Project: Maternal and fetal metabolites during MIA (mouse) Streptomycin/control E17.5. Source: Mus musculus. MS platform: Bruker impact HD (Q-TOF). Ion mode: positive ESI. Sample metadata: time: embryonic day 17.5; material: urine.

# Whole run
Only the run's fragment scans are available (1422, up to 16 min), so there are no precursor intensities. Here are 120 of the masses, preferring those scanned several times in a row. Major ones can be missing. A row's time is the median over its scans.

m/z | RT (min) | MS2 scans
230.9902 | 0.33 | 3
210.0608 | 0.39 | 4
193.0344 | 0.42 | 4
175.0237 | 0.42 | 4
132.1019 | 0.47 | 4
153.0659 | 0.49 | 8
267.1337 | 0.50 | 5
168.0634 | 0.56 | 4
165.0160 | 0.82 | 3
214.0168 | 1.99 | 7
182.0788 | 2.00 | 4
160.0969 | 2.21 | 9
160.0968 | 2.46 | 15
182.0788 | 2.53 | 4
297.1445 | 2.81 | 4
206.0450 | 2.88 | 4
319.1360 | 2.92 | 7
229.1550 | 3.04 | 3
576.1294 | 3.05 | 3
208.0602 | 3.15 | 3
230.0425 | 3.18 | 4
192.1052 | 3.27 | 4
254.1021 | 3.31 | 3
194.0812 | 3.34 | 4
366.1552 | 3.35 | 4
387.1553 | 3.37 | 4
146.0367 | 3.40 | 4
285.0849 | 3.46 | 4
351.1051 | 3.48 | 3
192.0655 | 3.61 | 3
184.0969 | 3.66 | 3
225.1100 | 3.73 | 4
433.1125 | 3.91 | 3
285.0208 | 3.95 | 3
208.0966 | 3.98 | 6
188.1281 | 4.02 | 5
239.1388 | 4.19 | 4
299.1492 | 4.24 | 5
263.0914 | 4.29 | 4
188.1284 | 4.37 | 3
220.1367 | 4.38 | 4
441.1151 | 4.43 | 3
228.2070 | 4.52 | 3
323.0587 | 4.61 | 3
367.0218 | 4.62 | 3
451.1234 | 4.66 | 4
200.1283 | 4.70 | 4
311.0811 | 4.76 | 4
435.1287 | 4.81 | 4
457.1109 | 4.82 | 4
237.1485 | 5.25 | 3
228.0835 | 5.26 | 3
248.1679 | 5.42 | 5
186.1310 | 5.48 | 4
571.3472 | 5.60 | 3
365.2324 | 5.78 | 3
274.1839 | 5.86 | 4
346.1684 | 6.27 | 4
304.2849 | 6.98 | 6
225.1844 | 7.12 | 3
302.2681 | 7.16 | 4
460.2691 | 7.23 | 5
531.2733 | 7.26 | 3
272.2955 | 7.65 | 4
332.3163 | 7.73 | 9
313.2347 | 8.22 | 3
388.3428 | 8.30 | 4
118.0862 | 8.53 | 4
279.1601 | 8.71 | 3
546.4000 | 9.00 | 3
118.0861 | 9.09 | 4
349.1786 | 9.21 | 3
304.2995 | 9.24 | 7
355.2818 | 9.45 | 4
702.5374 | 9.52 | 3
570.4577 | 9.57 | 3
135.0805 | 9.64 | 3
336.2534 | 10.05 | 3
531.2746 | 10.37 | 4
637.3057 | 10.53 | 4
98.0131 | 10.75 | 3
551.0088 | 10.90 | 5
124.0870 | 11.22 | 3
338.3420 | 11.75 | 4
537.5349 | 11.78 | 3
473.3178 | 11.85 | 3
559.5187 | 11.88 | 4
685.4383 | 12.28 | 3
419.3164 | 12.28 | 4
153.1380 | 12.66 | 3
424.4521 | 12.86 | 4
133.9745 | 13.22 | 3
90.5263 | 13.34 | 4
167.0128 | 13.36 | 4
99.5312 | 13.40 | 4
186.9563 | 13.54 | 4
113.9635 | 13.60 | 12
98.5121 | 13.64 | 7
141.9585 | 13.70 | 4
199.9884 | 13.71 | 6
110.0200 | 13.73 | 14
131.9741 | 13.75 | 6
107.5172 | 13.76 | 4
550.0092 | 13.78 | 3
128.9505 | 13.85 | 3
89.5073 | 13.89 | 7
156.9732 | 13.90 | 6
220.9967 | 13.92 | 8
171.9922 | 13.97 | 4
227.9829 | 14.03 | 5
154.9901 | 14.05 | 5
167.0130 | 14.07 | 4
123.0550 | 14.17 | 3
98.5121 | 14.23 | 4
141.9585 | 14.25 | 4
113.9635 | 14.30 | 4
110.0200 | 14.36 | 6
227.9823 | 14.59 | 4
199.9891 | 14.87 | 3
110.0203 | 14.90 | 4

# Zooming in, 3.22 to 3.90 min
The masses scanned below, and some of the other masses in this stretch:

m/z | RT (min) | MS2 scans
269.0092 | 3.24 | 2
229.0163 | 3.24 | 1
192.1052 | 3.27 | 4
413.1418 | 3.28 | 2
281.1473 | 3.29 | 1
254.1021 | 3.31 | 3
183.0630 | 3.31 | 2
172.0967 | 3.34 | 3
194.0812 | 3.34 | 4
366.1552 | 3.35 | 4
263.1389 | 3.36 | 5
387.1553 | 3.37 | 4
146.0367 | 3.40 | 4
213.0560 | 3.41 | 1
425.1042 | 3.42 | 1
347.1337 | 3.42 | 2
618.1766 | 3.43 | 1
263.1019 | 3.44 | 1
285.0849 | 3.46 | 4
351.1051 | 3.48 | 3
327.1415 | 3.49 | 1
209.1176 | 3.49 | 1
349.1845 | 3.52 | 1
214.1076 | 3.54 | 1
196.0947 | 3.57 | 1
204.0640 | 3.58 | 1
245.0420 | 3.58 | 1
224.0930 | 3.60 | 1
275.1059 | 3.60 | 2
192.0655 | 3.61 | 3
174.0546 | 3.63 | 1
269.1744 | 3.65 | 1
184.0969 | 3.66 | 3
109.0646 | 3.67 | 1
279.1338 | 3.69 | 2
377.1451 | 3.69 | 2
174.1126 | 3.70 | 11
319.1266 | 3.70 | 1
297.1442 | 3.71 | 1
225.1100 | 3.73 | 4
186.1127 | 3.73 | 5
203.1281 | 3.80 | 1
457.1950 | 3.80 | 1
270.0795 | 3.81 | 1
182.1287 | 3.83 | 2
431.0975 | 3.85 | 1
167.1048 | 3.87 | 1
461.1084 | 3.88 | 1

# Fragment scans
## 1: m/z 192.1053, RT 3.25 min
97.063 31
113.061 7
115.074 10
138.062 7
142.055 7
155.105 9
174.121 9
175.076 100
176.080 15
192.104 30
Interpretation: Best ion formula, uncertain: C8H18NO2S+. This scan alone may not settle the call.

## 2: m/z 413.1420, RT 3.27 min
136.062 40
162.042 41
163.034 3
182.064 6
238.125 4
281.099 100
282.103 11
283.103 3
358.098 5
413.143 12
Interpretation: [M+H]+ of C15H20N6O8; probably N6-Threonylcarbamoyladenosine, CC(O)C(NC(=O)Nc1ncnc2c1ncn2C1OC(CO)C(O)C1O)C(=O)O or a near isomer. Class: Purine nucleosides.
Ranked candidates for C15H20N6O8 [M+H]+:
N6-Threonylcarbamoyladenosine, CC(O)C(NC(=O)Nc1ncnc2c1ncn2C1OC(CO)C(O)C1O)C(=O)O: 0.36
none of these: 0.64
Peak assignments:
162.042: C6H4N5O+
281.099: C10H13N6O4+ (loss of C5H8O4)
358.098: C12H16N5O8+ (loss of C3H5N)
413.143: precursor

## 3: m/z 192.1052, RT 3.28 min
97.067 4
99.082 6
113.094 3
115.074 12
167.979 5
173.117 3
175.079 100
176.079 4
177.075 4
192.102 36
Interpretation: Best ion formula, uncertain: C8H18NO2S+.
Peak assignments:
99.082: C6H11O+ (loss of C2H7NOS)
115.074: C6H11O2+ (loss of C2H7NS)
175.079: C8H15O2S+ (loss of NH3)

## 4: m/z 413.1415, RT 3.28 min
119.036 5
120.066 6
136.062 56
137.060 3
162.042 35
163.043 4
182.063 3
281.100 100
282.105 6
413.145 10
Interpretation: [M+H]+ of C15H20N6O8. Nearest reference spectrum N6-Threonylcarbamoyladenosine, CC(O)C(NC(=O)Nc1ncnc2c1ncn2C1OC(CO)C(O)C1O)C(=O)O; the fit is partial, so an isomer is as likely. Compound class: Nucleosides, nucleotides, and analogues / Purine nucleosides.
Peak assignments:
120.066: C4H10NO3+
162.042: C6H4N5O+
281.100: C10H13N6O4+ (loss of C5H8O4)
413.145: precursor

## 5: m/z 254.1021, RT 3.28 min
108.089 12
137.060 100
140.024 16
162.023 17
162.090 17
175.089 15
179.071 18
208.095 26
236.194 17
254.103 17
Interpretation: Best ion formula, uncertain: C12H16NO5+.

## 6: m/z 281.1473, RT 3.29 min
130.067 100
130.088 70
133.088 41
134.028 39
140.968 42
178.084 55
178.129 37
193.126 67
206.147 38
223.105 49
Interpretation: By mass alone: 130.088 C6H12NO2+. Formula: undetermined. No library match.

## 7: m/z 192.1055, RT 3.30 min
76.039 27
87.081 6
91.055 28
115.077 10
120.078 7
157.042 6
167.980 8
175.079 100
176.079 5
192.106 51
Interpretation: Likely formula C8H17NO2S ([M+H]+, ion C8H18NO2S+).
Peak assignments:
76.039: C2H6NO2+ (loss of C6H12S)
87.081: C5H11O+ (loss of C3H7NOS)
91.055: C7H7+
115.077: C6H11O2+ (loss of C2H7NS)
175.079: C8H15O2S+ (loss of NH3)
192.106: precursor

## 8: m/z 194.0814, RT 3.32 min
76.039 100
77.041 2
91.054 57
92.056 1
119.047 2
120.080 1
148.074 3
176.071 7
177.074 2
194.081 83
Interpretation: Putatively Phenylacetylglycine (C10H11NO3, [M+H]+): O=C(O)CNC(=O)Cc1ccccc1. Class: Carboxylic acids and derivatives.
Peak assignments:
76.039: C2H6NO2+ (loss of C8H6O)
91.054: C7H7+ benzyl/tropylium
120.080: C8H10N+ (loss of C2H2O3)
176.071: C10H10NO2+ (loss of H2O)
194.081: precursor

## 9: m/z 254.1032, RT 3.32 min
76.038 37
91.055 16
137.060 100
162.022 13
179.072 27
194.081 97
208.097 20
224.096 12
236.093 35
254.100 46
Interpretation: Likely formula C12H15NO5 ([M+H]+, ion C12H16NO5+).
Ranked candidates for C12H15NO5 [M+H]+:
2-[3-(4-hydroxy-3-methoxyphenyl)propanoylamino]acetic acid, COc1cc(CCC(=O)NCC(=O)O)ccc1O (in silico): 0.09
Dihydroferuloylglycine, COc1cc(CCC(=O)OC(=O)CN)ccc1O: 0.07
none of these: 0.84
Peak assignments:
91.055: C7H7+ (loss of C5H9NO5)
137.060: C8H9O2+ (loss of C4H7NO3)
179.072: C10H11O3+ (loss of C2H5NO2)
194.081: C10H12NO3+ (loss of C2H4O2)
208.097: C11H14NO3+ (loss of CH2O2)
236.093: C12H14NO4+ (loss of H2O)
254.100: precursor

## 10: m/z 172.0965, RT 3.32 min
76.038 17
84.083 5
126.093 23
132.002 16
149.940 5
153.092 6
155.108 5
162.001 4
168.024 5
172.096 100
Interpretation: Best ion formula, uncertain: C8H14NO3+.

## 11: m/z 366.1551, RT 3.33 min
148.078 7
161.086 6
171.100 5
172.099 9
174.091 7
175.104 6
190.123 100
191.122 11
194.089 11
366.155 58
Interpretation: Likely formula C18H23NO7 ([M+H]+, ion C18H24NO7+). This scan alone may not settle the call.
Peak assignments:
174.091: C11H12NO+ (loss of C7H12O6)
190.123: C12H16NO+ (loss of C6H8O6)
366.155: precursor

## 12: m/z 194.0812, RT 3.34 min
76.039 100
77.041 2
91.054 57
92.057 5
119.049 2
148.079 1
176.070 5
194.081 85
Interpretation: Putatively Phenylacetylglycine (C10H11NO3, [M+H]+): O=C(O)CNC(=O)Cc1ccccc1. Belongs to Organic acids and derivatives > Carboxylic acids and derivatives.
Peak assignments:
76.039: C2H6NO2+ (loss of C8H6O)
91.054: C7H7+ benzyl/tropylium
176.070: C10H10NO2+ (loss of H2O)
194.081: precursor

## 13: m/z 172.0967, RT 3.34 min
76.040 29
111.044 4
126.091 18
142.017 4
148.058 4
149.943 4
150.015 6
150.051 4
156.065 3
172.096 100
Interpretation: Likely formula C8H13NO3 ([M+H]+, ion C8H14NO3+).
Ranked candidates for C8H13NO3 [M+H]+:
Levetiracetam acid, CCC(C(=O)O)N1CCCC1=O: 0.27
2-[(2-cyclobutylacetyl)amino]acetic acid, O=C(O)CNC(=O)CC1CCC1: 0.05
none of these: 0.68
Peak assignments:
76.040: C2H6NO2+ (loss of C6H8O)
111.044: C6H7O2+ (loss of C2H7NO)
126.091: C7H12NO+ (loss of CH2O2)
156.065: C7H10NO3+ (loss of CH4)
172.096: precursor

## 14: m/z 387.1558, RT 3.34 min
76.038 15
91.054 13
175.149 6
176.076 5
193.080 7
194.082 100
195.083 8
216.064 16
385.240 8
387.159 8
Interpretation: Elutes with scan 8, and the two masses fit one molecule, C10H11NO3, as [M+H]+ there and [2M+H]+ here. Likely Phenylacetylglycine, O=C(O)CNC(=O)Cc1ccccc1 (C10H11NO3, [2M+H]+). This ion alone may not settle the call.
Peak assignments:
91.054: C7H7+ benzyl/tropylium
175.149: C13H19+
194.082: C10H12NO3+ (loss of C10H11NO3)
387.159: precursor

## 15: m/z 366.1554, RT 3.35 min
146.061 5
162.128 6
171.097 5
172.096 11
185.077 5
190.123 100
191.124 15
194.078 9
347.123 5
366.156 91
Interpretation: Best ion formula, uncertain: C18H24NO7+.
Peak assignments:
146.061: C9H8NO+
162.128: C11H16N+
172.096: C8H14NO3+ (loss of C10H10O4)
190.123: C12H16NO+ (loss of C6H8O6)
366.156: precursor

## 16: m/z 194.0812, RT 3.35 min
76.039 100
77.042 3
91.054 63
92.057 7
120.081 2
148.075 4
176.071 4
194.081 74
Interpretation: Phenylacetylglycine, C10H11NO3, [M+H]+, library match (level 2). SMILES O=C(O)CNC(=O)Cc1ccccc1. (Organic acids and derivatives > Carboxylic acids and derivatives).
Peak assignments:
76.039: C2H6NO2+ (loss of C8H6O)
91.054: C7H7+ benzyl/tropylium
120.081: C8H10N+ (loss of C2H2O3)
176.071: C10H10NO2+ (loss of H2O)
194.081: precursor

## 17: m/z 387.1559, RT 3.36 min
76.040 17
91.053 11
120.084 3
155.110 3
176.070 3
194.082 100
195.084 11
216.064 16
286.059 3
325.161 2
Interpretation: Appears at about the same time as scan 8, and together they fit one molecule, C10H11NO3, as [M+H]+ there and [2M+H]+ here. That would make the ion C20H23N2O6+.
Peak assignments:
76.040: C2H6NO2+
91.053: C7H7+
194.082: C10H12NO3+ (loss of C10H11NO3)
216.064: C12H10NO3+ (loss of C8H13NO3)

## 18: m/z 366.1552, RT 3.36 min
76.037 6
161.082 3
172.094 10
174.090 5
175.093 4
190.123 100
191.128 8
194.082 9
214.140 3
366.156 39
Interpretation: Likely formula C18H23NO7 ([M+H]+, ion C18H24NO7+).
Peak assignments:
190.123: C12H16NO+ (loss of C6H8O6)
194.082: C10H12NO3+ (loss of C8H12O4)
366.156: precursor

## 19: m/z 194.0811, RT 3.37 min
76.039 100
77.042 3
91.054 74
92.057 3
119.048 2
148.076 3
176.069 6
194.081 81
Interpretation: Putatively Phenylacetylglycine (C10H11NO3, [M+H]+): c1cccc(CC(=O)NCC(=O)O)c1. Class: Organic acids and derivatives / Carboxylic acids and derivatives.
Peak assignments:
76.039: C2H6NO2+ (loss of C8H6O)
91.054: C7H7+ benzyl/tropylium
194.081: precursor

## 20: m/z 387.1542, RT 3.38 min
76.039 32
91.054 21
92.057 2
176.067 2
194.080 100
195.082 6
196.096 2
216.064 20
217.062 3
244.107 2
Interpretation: Comes out with scan 8, and the two masses fit one molecule, C10H11NO3, as [M+H]+ there and [2M+H]+ here. That would make the ion C20H23N2O6+.
Peak assignments:
76.039: C2H6NO2+
91.054: C7H7+
194.080: C10H12NO3+ (loss of C10H11NO3)

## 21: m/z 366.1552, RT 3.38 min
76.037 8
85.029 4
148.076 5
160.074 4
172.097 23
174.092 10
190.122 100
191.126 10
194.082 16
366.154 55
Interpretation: Best ion formula, uncertain: C18H24NO7+.
Peak assignments:
85.029: C4H5O2+
148.076: C9H10NO+
172.097: C8H14NO3+ (loss of C10H10O4)
174.092: C11H12NO+ (loss of C7H12O6)
190.122: C12H16NO+ (loss of C6H8O6)
194.082: C10H12NO3+ (loss of C8H12O4)
366.154: precursor

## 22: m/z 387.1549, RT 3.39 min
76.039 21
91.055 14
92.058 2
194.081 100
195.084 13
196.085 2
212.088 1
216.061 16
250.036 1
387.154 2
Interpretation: Comes out with scan 8, and the two masses fit one molecule, C10H11NO3, as [M+H]+ there and [2M+H]+ here. The ion is then C20H23N2O6+.
Peak assignments:
76.039: C2H6NO2+
91.055: C7H7+
194.081: C10H12NO3+ (loss of C10H11NO3)
387.154: precursor

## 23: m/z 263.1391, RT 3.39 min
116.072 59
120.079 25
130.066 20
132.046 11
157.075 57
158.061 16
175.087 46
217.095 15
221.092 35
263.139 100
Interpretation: Best ion formula, uncertain: C14H19N2O3+.
Peak assignments:
116.072: C5H10NO2+ (loss of C9H9NO)
130.066: C9H8N+ (loss of C5H11NO3)
132.046: C8H6NO+ (loss of C6H13NO2)
158.061: C10H8NO+ (loss of C4H11NO2)
175.087: C10H11N2O+ (loss of C4H8O2)
221.092: C11H13N2O3+ (loss of C3H6)
263.139: precursor

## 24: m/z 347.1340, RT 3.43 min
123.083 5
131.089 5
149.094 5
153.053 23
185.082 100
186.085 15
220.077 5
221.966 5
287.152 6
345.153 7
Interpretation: Likely formula C15H22O9 ([M+H]+, ion C15H23O9+). Class: Organooxygen compounds.
Peak assignments:
185.082: C9H13O4+ (loss of C6H10O5)

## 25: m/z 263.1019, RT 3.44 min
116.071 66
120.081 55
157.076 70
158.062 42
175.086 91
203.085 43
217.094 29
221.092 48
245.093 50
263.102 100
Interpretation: Ion formula C13H15N2O4+; adduct and structure open.
Ranked candidates for C13H14N2O4 [M+H]+:
CC(=O)N1C(C(=O)O)CC2(O)c3ccccc3NC12: 0.15
none of these: 0.85
Peak assignments:
116.071: C5H10NO2+ (loss of C8H5NO2)
120.081: C8H10N+ (loss of C5H5NO4)
157.076: C10H9N2+ (loss of C3H6O4)
175.086: C10H11N2O+ (loss of C3H4O3)
221.092: C11H13N2O3+ (loss of C2H2O)
245.093: C13H13N2O3+ (loss of H2O)
263.102: precursor

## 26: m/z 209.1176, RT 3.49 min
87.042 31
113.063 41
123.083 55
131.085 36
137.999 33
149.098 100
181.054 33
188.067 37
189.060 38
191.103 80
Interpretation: Formula: undetermined. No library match.

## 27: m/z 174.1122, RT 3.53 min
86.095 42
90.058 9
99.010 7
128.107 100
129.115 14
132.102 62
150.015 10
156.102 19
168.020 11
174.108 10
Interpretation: C8H15NO3, [M+H]+: N-acetyl-l-leucine or an isomer (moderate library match). CC(=O)NC(CC(C)C)C(=O)O. Compound class: Carboxylic acids and derivatives.
Peak assignments:
86.095: C5H12N+ (loss of C3H4O3)
128.107: C7H14NO+ (loss of CH2O2)
132.102: C6H14NO2+ (loss of C2H2O)
156.102: C8H14NO2+ (loss of H2O)

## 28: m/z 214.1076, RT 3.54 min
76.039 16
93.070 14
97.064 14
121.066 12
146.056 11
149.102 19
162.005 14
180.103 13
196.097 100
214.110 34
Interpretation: Best ion formula, uncertain: C10H16NO4+.
Peak assignments:
76.039: C2H6NO2+ (loss of C8H10O2)
93.070: C7H9+ (loss of C3H7NO4)
97.064: C6H9O+ (loss of C4H7NO3)
121.066: C8H9O+ (loss of C2H7NO3)
196.097: C10H14NO3+ (loss of H2O)
214.110: precursor

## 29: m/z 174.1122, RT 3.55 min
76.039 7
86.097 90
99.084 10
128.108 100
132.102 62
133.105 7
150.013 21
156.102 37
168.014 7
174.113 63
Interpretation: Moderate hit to N-acetyl-l-leucine, CC(=O)NC(CC(C)C)C(=O)O; C8H15NO3 as [M+H]+. The formula is firmer than the structure. Belongs to Organic acids and derivatives > Carboxylic acids and derivatives.
Peak assignments:
86.097: C5H12N+ (loss of C3H4O3)
128.108: C7H14NO+ (loss of CH2O2)
132.102: C6H14NO2+ (loss of C2H2O)
156.102: C8H14NO2+ (loss of H2O)
174.113: precursor

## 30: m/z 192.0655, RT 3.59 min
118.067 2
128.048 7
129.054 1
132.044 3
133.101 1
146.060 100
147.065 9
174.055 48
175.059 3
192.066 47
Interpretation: Ion formula C10H10NO3+; adduct and structure open. Class: Indoles and derivatives.
Peak assignments:
146.060: C9H8NO+ (loss of CH2O2)
174.055: C10H8NO2+ (loss of H2O)
192.066: precursor

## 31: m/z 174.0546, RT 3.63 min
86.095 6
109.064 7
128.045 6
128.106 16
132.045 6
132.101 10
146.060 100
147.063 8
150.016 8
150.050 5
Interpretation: Likely formula C10H7NO2 ([M+H]+, ion C10H8NO2+).
Peak assignments:
132.045: C8H6NO+ (loss of C2H2O)
146.060: C9H8NO+ (loss of CO)

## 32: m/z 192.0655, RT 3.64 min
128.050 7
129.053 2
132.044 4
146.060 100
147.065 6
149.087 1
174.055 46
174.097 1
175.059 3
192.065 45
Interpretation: Ion formula C10H10NO3+; adduct and structure open. Class: Indoles and derivatives.
Peak assignments:
128.050: C9H6N+ (loss of CH2O2 + H2O)
132.044: C8H6NO+ (loss of C2H4O2)
146.060: C9H8NO+ (loss of CH2O2)
174.055: C10H8NO2+ (loss of H2O)
192.065: precursor

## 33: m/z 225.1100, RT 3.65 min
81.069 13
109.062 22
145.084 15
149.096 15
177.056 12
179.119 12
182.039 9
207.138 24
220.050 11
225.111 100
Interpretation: Best ion formula, uncertain: C10H18NaO4+.

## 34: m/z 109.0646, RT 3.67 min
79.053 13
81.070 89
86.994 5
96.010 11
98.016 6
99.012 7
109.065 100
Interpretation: Ion formula C7H9O+; adduct and structure open. This scan alone may not settle the call.
Peak assignments:
81.070: C6H9+ (loss of CO)
109.065: precursor

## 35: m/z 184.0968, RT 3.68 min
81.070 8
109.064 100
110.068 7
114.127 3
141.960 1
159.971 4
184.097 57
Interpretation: Ion formula C9H14NO3+; adduct and structure open. Class: Carboxylic acids and derivatives.
Peak assignments:
81.070: C6H9+ (loss of C3H5NO3)
109.064: C7H9O+ (loss of C2H5NO2)
184.097: precursor

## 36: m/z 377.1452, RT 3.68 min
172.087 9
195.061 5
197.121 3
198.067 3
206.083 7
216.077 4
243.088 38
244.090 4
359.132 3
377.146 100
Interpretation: Likely Riboflavin, Cc1cc2nc3c(=O)[nH]c(=O)nc-3n(CC(O)C(O)C(O)CO)c2cc1C (C17H20N4O6, [M+H]+). Class: Pteridines and derivatives.
Ranked candidates for C17H20N4O6 [M+H]+:
Riboflavin, Cc1cc2nc3c(=O)[nH]c(=O)nc-3n(CC(O)C(O)C(O)CO)c2cc1C: 0.75
Cc1cc2nc(-c3nnco3)c(=O)n(CC(O)C(O)C(O)CO)c2cc1C: 0.07
Cc1cc2nc3[nH]c(=O)n(CC(O)C(O)C(O)CO)c(=O)c3nc2cc1C: 0.04
Cc1cccc2c1nc1c(=O)n(C)c(=O)nc-1n2CC(O)C(O)C(O)CO: 0.04
none of these: 0.10
Peak assignments:
172.087: C10H10N3+
195.061: C5H11N2O6+ (loss of C12H10N2)
198.067: C11H8N3O+ (loss of C6H13NO5)
206.083: C11H12NO3+ (loss of C6H9N3O3)
216.077: C11H10N3O2+ (loss of C6H11NO4)
377.146: precursor

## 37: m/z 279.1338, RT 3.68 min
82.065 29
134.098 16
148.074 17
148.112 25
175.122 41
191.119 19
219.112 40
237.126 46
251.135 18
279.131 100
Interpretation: Neutral losses: C2H4O2 to 219.112. By mass alone: 148.112 C10H14N+, 134.098 C9H12N+, 82.065 C5H8N+. Formula: undetermined. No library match.

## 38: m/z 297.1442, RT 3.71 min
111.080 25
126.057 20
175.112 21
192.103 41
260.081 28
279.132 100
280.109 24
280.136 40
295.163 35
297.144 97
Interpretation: Neutral losses: H2O to 279.132. Formula: undetermined. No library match.

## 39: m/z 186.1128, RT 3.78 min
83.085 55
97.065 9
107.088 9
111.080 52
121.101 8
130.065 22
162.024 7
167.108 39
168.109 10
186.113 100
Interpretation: Best ion formula, uncertain: C9H16NO3+. Class: Carboxylic acids and derivatives.
Peak assignments:
83.085: C6H11+ (loss of C3H5NO3)
97.065: C6H9O+ (loss of C3H7NO2)
111.080: C7H11O+ (loss of C2H5NO2)
186.113: precursor

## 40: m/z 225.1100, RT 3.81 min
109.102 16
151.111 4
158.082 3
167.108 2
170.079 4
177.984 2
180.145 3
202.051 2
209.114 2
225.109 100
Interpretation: Best ion formula, uncertain: C10H18NaO4+.
Peak assignments:
109.102: C8H13+ (loss of C2H5NaO4)
151.111: C8H16NaO+ (loss of C2H2O3)
167.108: C10H15O2+
225.109: precursor

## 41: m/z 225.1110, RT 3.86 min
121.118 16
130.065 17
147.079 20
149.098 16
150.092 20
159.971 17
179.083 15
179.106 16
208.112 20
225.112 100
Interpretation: Best ion formula, uncertain: C10H18NaO4+. This scan alone may not settle the call.

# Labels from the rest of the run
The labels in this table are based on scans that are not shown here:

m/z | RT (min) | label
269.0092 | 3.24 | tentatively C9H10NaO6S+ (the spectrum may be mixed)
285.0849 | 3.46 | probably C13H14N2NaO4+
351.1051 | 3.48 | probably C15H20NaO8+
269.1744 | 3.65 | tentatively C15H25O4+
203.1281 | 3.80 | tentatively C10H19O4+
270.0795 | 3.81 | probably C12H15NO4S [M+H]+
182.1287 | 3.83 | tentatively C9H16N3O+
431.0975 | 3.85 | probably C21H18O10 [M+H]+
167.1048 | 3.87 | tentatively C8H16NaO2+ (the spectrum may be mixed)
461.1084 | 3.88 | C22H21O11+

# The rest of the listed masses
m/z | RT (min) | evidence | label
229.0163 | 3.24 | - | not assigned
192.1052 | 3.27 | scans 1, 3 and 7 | probably C8H17NO2S [M+H]+
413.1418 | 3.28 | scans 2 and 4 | likely N6-Threonylcarbamoyladenosine or an isomer, C15H20N6O8 [M+H]+
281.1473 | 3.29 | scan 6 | not assigned
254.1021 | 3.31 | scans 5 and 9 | probably C12H15NO5 [M+H]+
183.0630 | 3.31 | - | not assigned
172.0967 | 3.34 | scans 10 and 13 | probably C8H13NO3 [M+H]+
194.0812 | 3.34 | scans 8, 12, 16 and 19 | putatively Phenylacetylglycine, C10H11NO3 [M+H]+
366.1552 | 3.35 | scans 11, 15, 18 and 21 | probably C18H23NO7 [M+H]+
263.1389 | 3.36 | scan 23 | tentatively C14H19N2O3+
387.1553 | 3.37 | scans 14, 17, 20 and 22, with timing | probably [2M+H]+ of the molecule that gives 194.0812 (putatively Phenylacetylglycine)
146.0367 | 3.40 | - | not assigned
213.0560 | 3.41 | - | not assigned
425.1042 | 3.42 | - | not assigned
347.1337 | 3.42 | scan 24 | probably C15H22O9 [M+H]+
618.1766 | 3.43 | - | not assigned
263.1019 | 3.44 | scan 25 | C13H15N2O4+
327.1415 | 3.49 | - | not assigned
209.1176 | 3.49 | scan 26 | not assigned
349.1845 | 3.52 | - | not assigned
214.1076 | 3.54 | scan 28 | tentatively C10H16NO4+
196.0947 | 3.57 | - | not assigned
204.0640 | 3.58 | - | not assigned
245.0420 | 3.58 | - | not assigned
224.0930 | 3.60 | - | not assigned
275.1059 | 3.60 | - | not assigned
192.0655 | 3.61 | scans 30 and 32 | C10H10NO3+
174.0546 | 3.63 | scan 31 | probably C10H7NO2 [M+H]+
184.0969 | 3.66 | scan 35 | C9H14NO3+
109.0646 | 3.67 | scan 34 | probably C7H9O+
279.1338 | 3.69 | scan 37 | not assigned
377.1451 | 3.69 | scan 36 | likely Riboflavin, C17H20N4O6 [M+H]+
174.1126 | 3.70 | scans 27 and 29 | tentatively N-acetyl-l-leucine or an isomer, C8H15NO3 [M+H]+
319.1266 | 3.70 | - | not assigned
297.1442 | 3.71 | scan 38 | not assigned
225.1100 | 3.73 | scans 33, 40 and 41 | tentatively C10H18NaO4+
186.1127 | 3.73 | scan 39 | tentatively C9H16NO3+
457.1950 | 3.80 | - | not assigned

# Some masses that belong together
- At 3.34 min, 2 masses probably come from one molecule, putatively Phenylacetylglycine (C10H11NO3): 194.0812 [M+H]+ and 387.1553 [2M+H]+.